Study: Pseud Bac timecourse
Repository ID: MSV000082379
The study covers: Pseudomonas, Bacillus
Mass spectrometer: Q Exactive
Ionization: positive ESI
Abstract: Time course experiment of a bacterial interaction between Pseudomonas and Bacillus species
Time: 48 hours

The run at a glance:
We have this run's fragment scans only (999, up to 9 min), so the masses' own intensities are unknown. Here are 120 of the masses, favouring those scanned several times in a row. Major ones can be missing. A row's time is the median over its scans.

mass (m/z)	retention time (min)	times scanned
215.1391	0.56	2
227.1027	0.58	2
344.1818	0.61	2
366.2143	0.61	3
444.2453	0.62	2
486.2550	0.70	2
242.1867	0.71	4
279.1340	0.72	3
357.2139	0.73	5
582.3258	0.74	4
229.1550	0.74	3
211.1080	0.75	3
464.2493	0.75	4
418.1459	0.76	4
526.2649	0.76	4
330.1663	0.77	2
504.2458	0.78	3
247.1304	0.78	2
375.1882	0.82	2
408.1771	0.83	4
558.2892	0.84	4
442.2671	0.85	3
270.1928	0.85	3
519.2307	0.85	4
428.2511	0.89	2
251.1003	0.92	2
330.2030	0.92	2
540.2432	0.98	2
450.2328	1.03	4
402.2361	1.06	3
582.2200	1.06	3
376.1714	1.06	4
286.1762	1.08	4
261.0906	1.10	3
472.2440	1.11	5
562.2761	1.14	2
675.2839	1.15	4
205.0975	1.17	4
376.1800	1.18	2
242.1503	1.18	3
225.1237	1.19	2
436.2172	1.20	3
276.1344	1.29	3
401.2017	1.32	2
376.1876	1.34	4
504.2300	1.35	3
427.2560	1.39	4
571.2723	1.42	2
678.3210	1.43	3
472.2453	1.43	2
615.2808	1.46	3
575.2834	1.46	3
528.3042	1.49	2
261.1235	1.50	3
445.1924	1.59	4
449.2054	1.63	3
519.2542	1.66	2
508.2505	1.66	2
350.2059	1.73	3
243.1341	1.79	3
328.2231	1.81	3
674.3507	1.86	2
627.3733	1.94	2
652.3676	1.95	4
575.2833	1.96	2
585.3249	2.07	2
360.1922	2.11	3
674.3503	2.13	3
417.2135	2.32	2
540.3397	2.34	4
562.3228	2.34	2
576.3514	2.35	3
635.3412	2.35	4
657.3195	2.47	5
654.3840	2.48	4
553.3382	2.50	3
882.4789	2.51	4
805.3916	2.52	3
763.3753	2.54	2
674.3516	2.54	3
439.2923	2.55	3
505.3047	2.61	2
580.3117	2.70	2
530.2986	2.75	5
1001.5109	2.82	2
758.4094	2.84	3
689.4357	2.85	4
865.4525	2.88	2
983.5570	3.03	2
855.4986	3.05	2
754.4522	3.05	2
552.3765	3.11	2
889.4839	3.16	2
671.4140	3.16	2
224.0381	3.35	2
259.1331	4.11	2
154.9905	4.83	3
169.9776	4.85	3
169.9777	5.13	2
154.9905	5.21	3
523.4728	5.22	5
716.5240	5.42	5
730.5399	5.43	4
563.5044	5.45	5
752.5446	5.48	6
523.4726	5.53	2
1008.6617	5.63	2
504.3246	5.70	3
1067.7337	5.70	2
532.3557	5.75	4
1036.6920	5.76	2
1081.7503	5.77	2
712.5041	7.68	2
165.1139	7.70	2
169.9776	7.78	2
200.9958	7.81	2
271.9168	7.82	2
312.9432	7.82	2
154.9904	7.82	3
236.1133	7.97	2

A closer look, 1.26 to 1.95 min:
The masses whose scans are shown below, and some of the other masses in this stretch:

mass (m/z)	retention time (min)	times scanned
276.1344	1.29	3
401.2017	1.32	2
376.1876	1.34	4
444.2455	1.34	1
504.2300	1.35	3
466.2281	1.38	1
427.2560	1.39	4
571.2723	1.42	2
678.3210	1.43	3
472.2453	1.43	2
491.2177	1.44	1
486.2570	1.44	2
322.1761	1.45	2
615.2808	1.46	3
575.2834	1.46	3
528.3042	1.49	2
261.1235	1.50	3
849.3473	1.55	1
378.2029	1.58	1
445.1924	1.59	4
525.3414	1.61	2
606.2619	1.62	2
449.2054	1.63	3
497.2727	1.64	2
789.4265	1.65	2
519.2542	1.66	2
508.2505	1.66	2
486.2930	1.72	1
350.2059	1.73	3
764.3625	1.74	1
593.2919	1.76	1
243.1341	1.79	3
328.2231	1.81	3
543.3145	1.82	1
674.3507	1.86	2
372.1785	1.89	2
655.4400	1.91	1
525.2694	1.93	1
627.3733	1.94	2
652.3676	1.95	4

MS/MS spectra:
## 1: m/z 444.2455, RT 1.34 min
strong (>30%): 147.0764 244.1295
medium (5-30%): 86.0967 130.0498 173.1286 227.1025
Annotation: Likely formula C19H33N5O7 ([M+H]+, ion C19H34N5O7+).
Candidates for C19H33N5O7 [M+H]+, with the chance of each:
  CCC(C)C(NC(=O)C(N)CO)C(=O)N1CCCC1C(=O)NC(CCC(N)=O)C(=O)O (in silico), p=13%
  CC(C)CC(NC(=O)C(N)CO)C(=O)N1CCCC1C(=O)NC(CCC(N)=O)C(=O)O (in silico), p=6%
  not listed, p=81%
Assigned peaks:
  244.1295 C10H18N3O4+
  227.1025 C10H15N2O4+
  173.1286 C8H17N2O2+
  147.0764 C5H11N2O3+
  130.0498 C5H8NO3+
  86.0967 C5H12N+

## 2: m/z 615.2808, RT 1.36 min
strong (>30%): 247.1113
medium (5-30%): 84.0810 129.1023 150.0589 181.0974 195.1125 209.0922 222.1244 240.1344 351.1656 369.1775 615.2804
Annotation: Likely formula C26H42N6O9S ([M+H]+, ion C26H43N6O9S+). Likely class: Polypeptides.
Candidates for C26H42N6O9S [M+H]+, with the chance of each:
  CSCCC(NC(=O)C1CCCN1C(=O)C(CCC(=O)O)NC(=O)C(CCCCN)NC(=O)C1CCC(=O)N1)C(=O)O (in silico), p=23%
  not listed, p=77%
Assigned peaks:
  615.2804 precursor
  369.1775 C16H25N4O6+
  240.1344 C11H18N3O3+
  222.1244 C11H16N3O2+
  209.0922 C10H13N2O3+
  195.1125 C10H15N2O2+
  181.0974 C9H13N2O2+
  150.0589 C5H12NO2S+
  129.1023 C6H13N2O+
  84.0810 C5H10N+

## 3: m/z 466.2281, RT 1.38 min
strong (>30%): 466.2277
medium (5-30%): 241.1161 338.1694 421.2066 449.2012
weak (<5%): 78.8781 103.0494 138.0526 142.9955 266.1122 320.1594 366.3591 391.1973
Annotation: Comes out with scan 1, and together they fit one molecule, C19H33N5O7, as [M+H]+ there and [M+Na]+ here. So this ion is probably C19H33N5NaO7+.
Assigned peaks:
  466.2277 precursor
  449.2012 C19H30N4NaO7+ (NH3 lost)
  421.2066 C18H30N4NaO6+ (CH3NO lost)
  338.1694 C14H25N3NaO5+
  266.1122 C10H17N3NaO4+
  241.1161 C9H18N2NaO4+
  142.9955 C3H4NaO5+
  138.0526 C5H9NNaO2+
  103.0494 C3H7N2O2+

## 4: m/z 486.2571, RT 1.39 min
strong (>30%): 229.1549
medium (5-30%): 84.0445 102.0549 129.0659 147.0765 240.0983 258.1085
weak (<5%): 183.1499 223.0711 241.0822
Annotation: Composition C21H36N5O8+; not identified further.
Assigned peaks:
  258.1085 C10H16N3O5+
  241.0822 C10H13N2O5+
  240.0983 C10H14N3O4+
  229.1549 C11H21N2O3+
  223.0711 C10H11N2O4+
  183.1499 C10H19N2O+
  147.0765 C5H11N2O3+
  129.0659 C5H9N2O2+
  102.0549 C4H8NO2+
  84.0445 C4H6NO+

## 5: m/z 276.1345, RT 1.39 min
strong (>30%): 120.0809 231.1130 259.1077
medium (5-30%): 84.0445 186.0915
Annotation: Composition C14H18N3O3+; not identified further. Likely class: Carboxylic acids and derivatives.
Assigned peaks:
  259.1077 C14H15N2O3+ (NH3 lost)
  231.1130 C13H15N2O2+ (CH3NO lost)
  186.0915 C12H12NO+ (C2H6N2O2 lost)
  120.0809 C8H10N+
  84.0445 C4H6NO+

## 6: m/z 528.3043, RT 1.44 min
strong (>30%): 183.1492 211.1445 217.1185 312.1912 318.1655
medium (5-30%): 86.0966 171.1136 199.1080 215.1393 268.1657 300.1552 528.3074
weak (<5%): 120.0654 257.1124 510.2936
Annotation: Likely formula C24H41N5O8 ([M+H]+, ion C24H42N5O8+). Likely class: Polypeptides.
Candidates for C24H41N5O8 [M+H]+, with the chance of each:
  CC(C)CC(NC(=O)C1CCCN1)C(=O)NC(C(=O)N1CCCC1C(=O)NC(C(=O)O)C(C)O)C(C)O (in silico), p=13%
  CCC(C)C(NC(=O)C1CCCN1)C(=O)NC(C(=O)N1CCCC1C(=O)NC(C(=O)O)C(C)O)C(C)O (in silico), p=5%
  not listed, p=82%
Assigned peaks:
  528.3074 precursor
  510.2936 C24H40N5O7+ (H2O lost)
  318.1655 C13H24N3O6+
  312.1912 C15H26N3O4+
  300.1552 C13H22N3O5+
  268.1657 C13H22N3O3+
  217.1185 C9H17N2O4+
  215.1393 C10H19N2O3+
  211.1445 C11H19N2O2+
  199.1080 C9H15N2O3+
  183.1492 C10H19N2O+
  171.1136 C8H15N2O2+
  120.0654 C4H10NO3+
  86.0966 C5H12N+

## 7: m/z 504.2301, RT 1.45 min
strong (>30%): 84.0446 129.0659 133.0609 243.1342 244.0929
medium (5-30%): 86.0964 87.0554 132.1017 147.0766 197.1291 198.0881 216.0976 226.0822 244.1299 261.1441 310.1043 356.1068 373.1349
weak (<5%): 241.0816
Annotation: Likely formula C20H33N5O10 ([M+H]+, ion C20H34N5O10+).
Assigned peaks:
  373.1349 C14H21N4O8+
  310.1043 C13H16N3O6+
  261.1441 C11H21N2O5+
  244.1299 C10H18N3O4+
  244.0929 C9H14N3O5+
  243.1342 C11H19N2O4+
  241.0816 C10H13N2O5+
  226.0822 C9H12N3O4+
  216.0976 C8H14N3O4+
  198.0881 C8H12N3O3+
  197.1291 C10H17N2O2+
  147.0766 C5H11N2O3+
  133.0609 C4H9N2O3+
  132.1017 C6H14NO2+
  129.0659 C5H9N2O2+
  87.0554 C3H7N2O+
  86.0964 C5H12N+
  84.0446 C4H6NO+

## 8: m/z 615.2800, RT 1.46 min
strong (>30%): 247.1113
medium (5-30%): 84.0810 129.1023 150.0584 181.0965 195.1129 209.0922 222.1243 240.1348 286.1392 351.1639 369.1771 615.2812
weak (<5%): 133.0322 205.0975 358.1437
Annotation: Likely formula C26H42N6O9S ([M+H]+, ion C26H43N6O9S+). Likely class: Polypeptides.
Candidates for C26H42N6O9S [M+H]+, with the chance of each:
  CSCCC(NC(=O)C1CCCN1C(=O)C(CCC(=O)O)NC(=O)C(CCCCN)NC(=O)C1CCC(=O)N1)C(=O)O (in silico), p=23%
  not listed, p=77%
Assigned peaks:
  615.2812 precursor
  369.1771 C16H25N4O6+
  286.1392 C12H20N3O5+
  240.1348 C11H18N3O3+
  222.1243 C11H16N3O2+
  209.0922 C10H13N2O3+
  205.0975 C11H13N2O2+
  195.1129 C10H15N2O2+
  181.0965 C9H13N2O2+
  150.0584 C5H12NO2S+
  133.0322 C5H9O2S+
  129.1023 C6H13N2O+
  84.0810 C5H10N+

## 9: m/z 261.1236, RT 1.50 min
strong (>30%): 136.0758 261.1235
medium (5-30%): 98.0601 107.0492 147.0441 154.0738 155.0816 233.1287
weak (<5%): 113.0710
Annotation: [M+H]+ of cyclo(tyrosyl-prolyl) (C14H16N2O3); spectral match. O=C1C(Cc2ccc(O)cc2)N=C(O)C2CCCN12 Isomers are not excluded. Compound class: Organic acids and derivatives / Carboxylic acids and derivatives.
Assigned peaks:
  261.1235 precursor
  233.1287 C13H17N2O2+ (CO lost)
  155.0816 C7H11N2O2+ (piece *C1N=C(O)C2CCCN2C1=O)
  147.0441 C9H7O2+
  136.0758 C8H10NO+ tyrosine immonium
  113.0710 C5H9N2O+
  107.0492 C7H7O+ hydroxybenzyl
  98.0601 C5H8NO+

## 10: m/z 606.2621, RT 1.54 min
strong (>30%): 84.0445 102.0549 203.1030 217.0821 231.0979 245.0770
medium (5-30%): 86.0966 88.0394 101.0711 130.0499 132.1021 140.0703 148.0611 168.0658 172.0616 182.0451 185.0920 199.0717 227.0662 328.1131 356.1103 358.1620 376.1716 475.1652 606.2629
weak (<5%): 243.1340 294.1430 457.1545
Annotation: Likely formula C24H39N5O13 ([M+H]+, ion C24H40N5O13+).
Assigned peaks:
  606.2629 precursor
  376.1716 C15H26N3O8+
  358.1620 C15H24N3O7+
  328.1131 C13H18N3O7+
  245.0770 C9H13N2O6+
  243.1340 C11H19N2O4+
  231.0979 C9H15N2O5+
  227.0662 C9H11N2O5+
  217.0821 C8H13N2O5+
  203.1030 C8H15N2O4+
  199.0717 C8H11N2O4+
  185.0920 C8H13N2O3+
  182.0451 C8H8NO4+
  168.0658 C8H10NO3+
  140.0703 C7H10NO2+
  132.1021 C6H14NO2+
  130.0499 C5H8NO3+
  102.0549 C4H8NO2+
  101.0711 C4H9N2O+
  88.0394 C3H6NO2+
  86.0966 C5H12N+
  84.0445 C4H6NO+

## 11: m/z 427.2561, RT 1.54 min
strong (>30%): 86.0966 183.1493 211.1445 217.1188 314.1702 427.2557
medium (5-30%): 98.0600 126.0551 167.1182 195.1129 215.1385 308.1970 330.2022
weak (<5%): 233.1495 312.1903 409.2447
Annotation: Composition C20H35N4O6+; not identified further. Likely class: Polypeptides. Possibly formed in the source.
Assigned peaks:
  427.2557 precursor
  409.2447 C20H33N4O5+ (H2O lost)
  330.2022 C15H28N3O5+ (C5H7NO lost)
  314.1702 C14H24N3O5+
  308.1970 C16H26N3O3+
  233.1495 C10H21N2O4+
  217.1188 C9H17N2O4+
  215.1385 C10H19N2O3+
  211.1445 C11H19N2O2+
  195.1129 C10H15N2O2+
  183.1493 C10H19N2O+
  167.1182 C9H15N2O+
  126.0551 C6H8NO2+
  98.0600 C5H8NO+
  86.0966 C5H12N+

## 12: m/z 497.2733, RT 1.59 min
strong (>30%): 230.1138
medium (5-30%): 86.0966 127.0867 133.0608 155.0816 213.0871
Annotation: [M+H]+ of C22H36N6O7; a weak lead is CCC(C)C(NC(=O)C1CCCN1C(=O)CN)C(=O)N1CCCC1C(=O)NC(CC(N)=O)C(=O)O or something close to it. Likely class: Polypeptides.
Assigned peaks:
  230.1138 C9H16N3O4+
  213.0871 C9H13N2O4+
  155.0816 C7H11N2O2+
  133.0608 C4H9N2O3+
  127.0867 C6H11N2O+
  86.0966 C5H12N+

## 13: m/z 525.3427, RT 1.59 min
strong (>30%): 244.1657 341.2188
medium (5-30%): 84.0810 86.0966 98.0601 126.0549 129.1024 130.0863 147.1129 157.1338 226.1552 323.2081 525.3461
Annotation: Likely formula C25H44N6O6 ([M+H]+, ion C25H45N6O6+). Likely class: Polypeptides.
Candidates for C25H44N6O6 [M+H]+, with the chance of each:
  CCC(C)C(NC(=O)C(C)N)C(=O)N1CCCC1C(=O)N1CCCC1C(=O)NC(CCCCN)C(=O)O (in silico), p=15%
  CC(C)CC(NC(=O)C(C)N)C(=O)N1CCCC1C(=O)N1CCCC1C(=O)NC(CCCCN)C(=O)O (in silico), p=9%
  not listed, p=76%
Assigned peaks:
  525.3461 precursor
  341.2188 C16H29N4O4+
  323.2081 C16H27N4O3+
  244.1657 C11H22N3O3+
  226.1552 C11H20N3O2+
  157.1338 C8H17N2O+
  147.1129 C6H15N2O2+
  130.0863 C6H12NO2+
  129.1024 C6H13N2O+
  126.0549 C6H8NO2+
  98.0601 C5H8NO+
  86.0966 C5H12N+
  84.0810 C5H10N+

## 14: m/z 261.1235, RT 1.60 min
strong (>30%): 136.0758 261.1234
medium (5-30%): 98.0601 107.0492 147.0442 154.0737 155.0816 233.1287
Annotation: cyclo(tyrosyl-prolyl), C14H16N2O3, [M+H]+, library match (level 2). SMILES O=C1C(Cc2ccc(O)cc2)N=C(O)C2CCCN12. (Organic acids and derivatives / Carboxylic acids and derivatives).
Assigned peaks:
  261.1234 precursor
  233.1287 C13H17N2O2+ (CO lost)
  155.0816 C7H11N2O2+ (piece *C1N=C(O)C2CCCN2C1=O)
  147.0442 C9H7O2+
  136.0758 C8H10NO+ tyrosine immonium
  107.0492 C7H7O+ hydroxybenzyl
  98.0601 C5H8NO+

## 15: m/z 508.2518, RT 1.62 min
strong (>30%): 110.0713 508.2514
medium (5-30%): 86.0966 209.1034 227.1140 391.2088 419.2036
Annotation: Likely formula C22H33N7O7 ([M+H]+, ion C22H34N7O7+). Likely class: Polypeptides.
Candidates for C22H33N7O7 [M+H]+, with the chance of each:
  CCC(C)C(NC(=O)CNC(=O)C1CCC(=O)N1)C(=O)NC(Cc1cnc[nH]1)C(=O)NC(C)C(=O)O (in silico), p=21%
  not listed, p=79%
Assigned peaks:
  508.2514 precursor
  419.2036 C19H27N6O5+ (C3H7NO2 lost)
  391.2088 C18H27N6O4+
  227.1140 C9H15N4O3+
  209.1034 C9H13N4O2+
  110.0713 C5H8N3+
  86.0966 C5H12N+

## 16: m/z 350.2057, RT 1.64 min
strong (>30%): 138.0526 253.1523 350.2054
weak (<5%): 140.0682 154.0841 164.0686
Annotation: Composition C16H29N3NaO4+; not identified further. Likely class: Carboxylic acids and derivatives. Possibly formed in the source.
Assigned peaks:
  350.2054 precursor
  253.1523 C11H22N2NaO3+ (C5H7NO lost)
  164.0686 C7H11NNaO2+
  154.0841 C6H13NNaO2+
  140.0682 C5H11NNaO2+
  138.0526 C5H9NNaO2+

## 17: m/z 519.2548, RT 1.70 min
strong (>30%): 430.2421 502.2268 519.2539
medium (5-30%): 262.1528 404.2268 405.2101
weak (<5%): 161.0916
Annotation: Appears at about the same time as scan 12, and the two masses fit one molecule, C22H36N6O7, as [M+H]+ there and [M+Na]+ here. That would make the ion C22H36N6NaO7+.
Candidates for C22H36N6O7 [M+Na]+, with the chance of each:
  CCC(C)C(NC(=O)C1CCCN1C(=O)CN)C(=O)N1CCCC1C(=O)NC(CC(N)=O)C(=O)O, p=8%
  CC(C)CC(NC(=O)C1CCCN1C(=O)CN)C(=O)N1CCCC1C(=O)NC(CC(N)=O)C(=O)O (in silico), p=3%
  not listed, p=89%
Assigned peaks:
  519.2539 precursor
  502.2268 C22H33N5NaO7+ (NH3 lost)
  430.2421 C20H33N5NaO4+ (C2H3NO3 lost)
  404.2268 C18H31N5NaO4+
  262.1528 C12H21N3NaO2+
  161.0916 C6H13N2O3+

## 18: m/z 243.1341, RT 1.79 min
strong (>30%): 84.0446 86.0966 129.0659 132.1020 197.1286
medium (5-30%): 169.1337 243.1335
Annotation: Composition C11H19N2O4+; not identified further. Likely class: Carboxylic acids and derivatives.
Assigned peaks:
  243.1335 precursor
  197.1286 C10H17N2O2+ (CH2O2 lost)
  169.1337 C9H17N2O+ (C2H2O3 lost)
  132.1020 C6H14NO2+
  129.0659 C5H9N2O2+
  86.0966 C5H12N+
  84.0446 C4H6NO+

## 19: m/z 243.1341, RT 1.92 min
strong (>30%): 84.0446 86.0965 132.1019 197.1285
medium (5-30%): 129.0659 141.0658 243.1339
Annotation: Composition C11H19N2O4+; not identified further. Likely class: Carboxylic acids and derivatives.
Assigned peaks:
  243.1339 precursor
  197.1285 C10H17N2O2+ (CH2O2 lost)
  141.0658 C6H9N2O2+
  132.1019 C6H14NO2+
  129.0659 C5H9N2O2+
  86.0965 C5H12N+
  84.0446 C4H6NO+

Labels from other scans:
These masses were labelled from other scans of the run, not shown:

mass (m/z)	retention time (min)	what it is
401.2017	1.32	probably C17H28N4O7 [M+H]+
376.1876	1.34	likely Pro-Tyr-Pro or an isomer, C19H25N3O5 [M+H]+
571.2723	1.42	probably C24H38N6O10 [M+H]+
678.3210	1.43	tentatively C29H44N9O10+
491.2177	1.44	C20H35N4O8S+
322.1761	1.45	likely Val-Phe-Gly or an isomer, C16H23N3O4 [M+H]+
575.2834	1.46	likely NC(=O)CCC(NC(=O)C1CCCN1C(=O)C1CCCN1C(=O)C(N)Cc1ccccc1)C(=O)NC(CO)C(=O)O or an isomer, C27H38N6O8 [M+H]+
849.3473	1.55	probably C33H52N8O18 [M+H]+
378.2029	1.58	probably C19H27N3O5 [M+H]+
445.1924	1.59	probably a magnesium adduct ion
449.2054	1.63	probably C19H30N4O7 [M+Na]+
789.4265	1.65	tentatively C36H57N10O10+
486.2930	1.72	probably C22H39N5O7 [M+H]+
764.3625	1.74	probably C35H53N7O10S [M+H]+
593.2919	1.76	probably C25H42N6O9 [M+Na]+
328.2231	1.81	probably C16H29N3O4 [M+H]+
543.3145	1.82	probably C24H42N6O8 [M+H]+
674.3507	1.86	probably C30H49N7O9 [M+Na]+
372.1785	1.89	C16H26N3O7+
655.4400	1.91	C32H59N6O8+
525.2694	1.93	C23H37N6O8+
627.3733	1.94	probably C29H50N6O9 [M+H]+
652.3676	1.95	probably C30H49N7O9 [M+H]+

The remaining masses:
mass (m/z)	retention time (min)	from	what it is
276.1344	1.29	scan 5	C14H18N3O3+
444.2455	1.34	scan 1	probably C19H33N5O7 [M+H]+
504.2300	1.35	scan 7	probably C20H33N5O10 [M+H]+
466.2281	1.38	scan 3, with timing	probably [M+Na]+ of the molecule that gives 444.2455 (C19H33N5O7)
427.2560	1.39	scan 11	C20H35N4O6+
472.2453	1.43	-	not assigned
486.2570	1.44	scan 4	C21H36N5O8+
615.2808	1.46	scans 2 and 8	probably C26H42N6O9S [M+H]+
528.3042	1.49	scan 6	probably C24H41N5O8 [M+H]+
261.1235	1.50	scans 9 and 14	putatively cyclo(tyrosyl-prolyl), C14H16N2O3 [M+H]+
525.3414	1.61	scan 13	probably C25H44N6O6 [M+H]+
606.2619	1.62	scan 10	probably C24H39N5O13 [M+H]+
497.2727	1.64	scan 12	tentatively CCC(C)C(NC(=O)C1CCCN1C(=O)CN)C(=O)N1CCCC1C(=O)NC(CC(N)=O)C(=O)O or an isomer, C22H36N6O7 [M+H]+
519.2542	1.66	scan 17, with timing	probably [M+Na]+ of the molecule that gives 497.2727 (C22H36N6O7)
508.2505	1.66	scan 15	probably C22H33N7O7 [M+H]+
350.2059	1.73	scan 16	C16H29N3NaO4+
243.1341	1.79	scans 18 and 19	C11H19N2O4+

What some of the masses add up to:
- At 1.34 min, 2 masses probably come from one molecule, C19H33N5O7: 444.2455 [M+H]+ and 466.2281 [M+Na]+.
- At 1.64 min, 2 masses probably come from one molecule, tentatively CCC(C)C(NC(=O)C1CCCN1C(=O)CN)C(=O)N1CCCC1C(=O)NC(CC(N)=O)C(=O)O or an isomer (C22H36N6O7): 497.2727 [M+H]+ and 519.2542 [M+Na]+.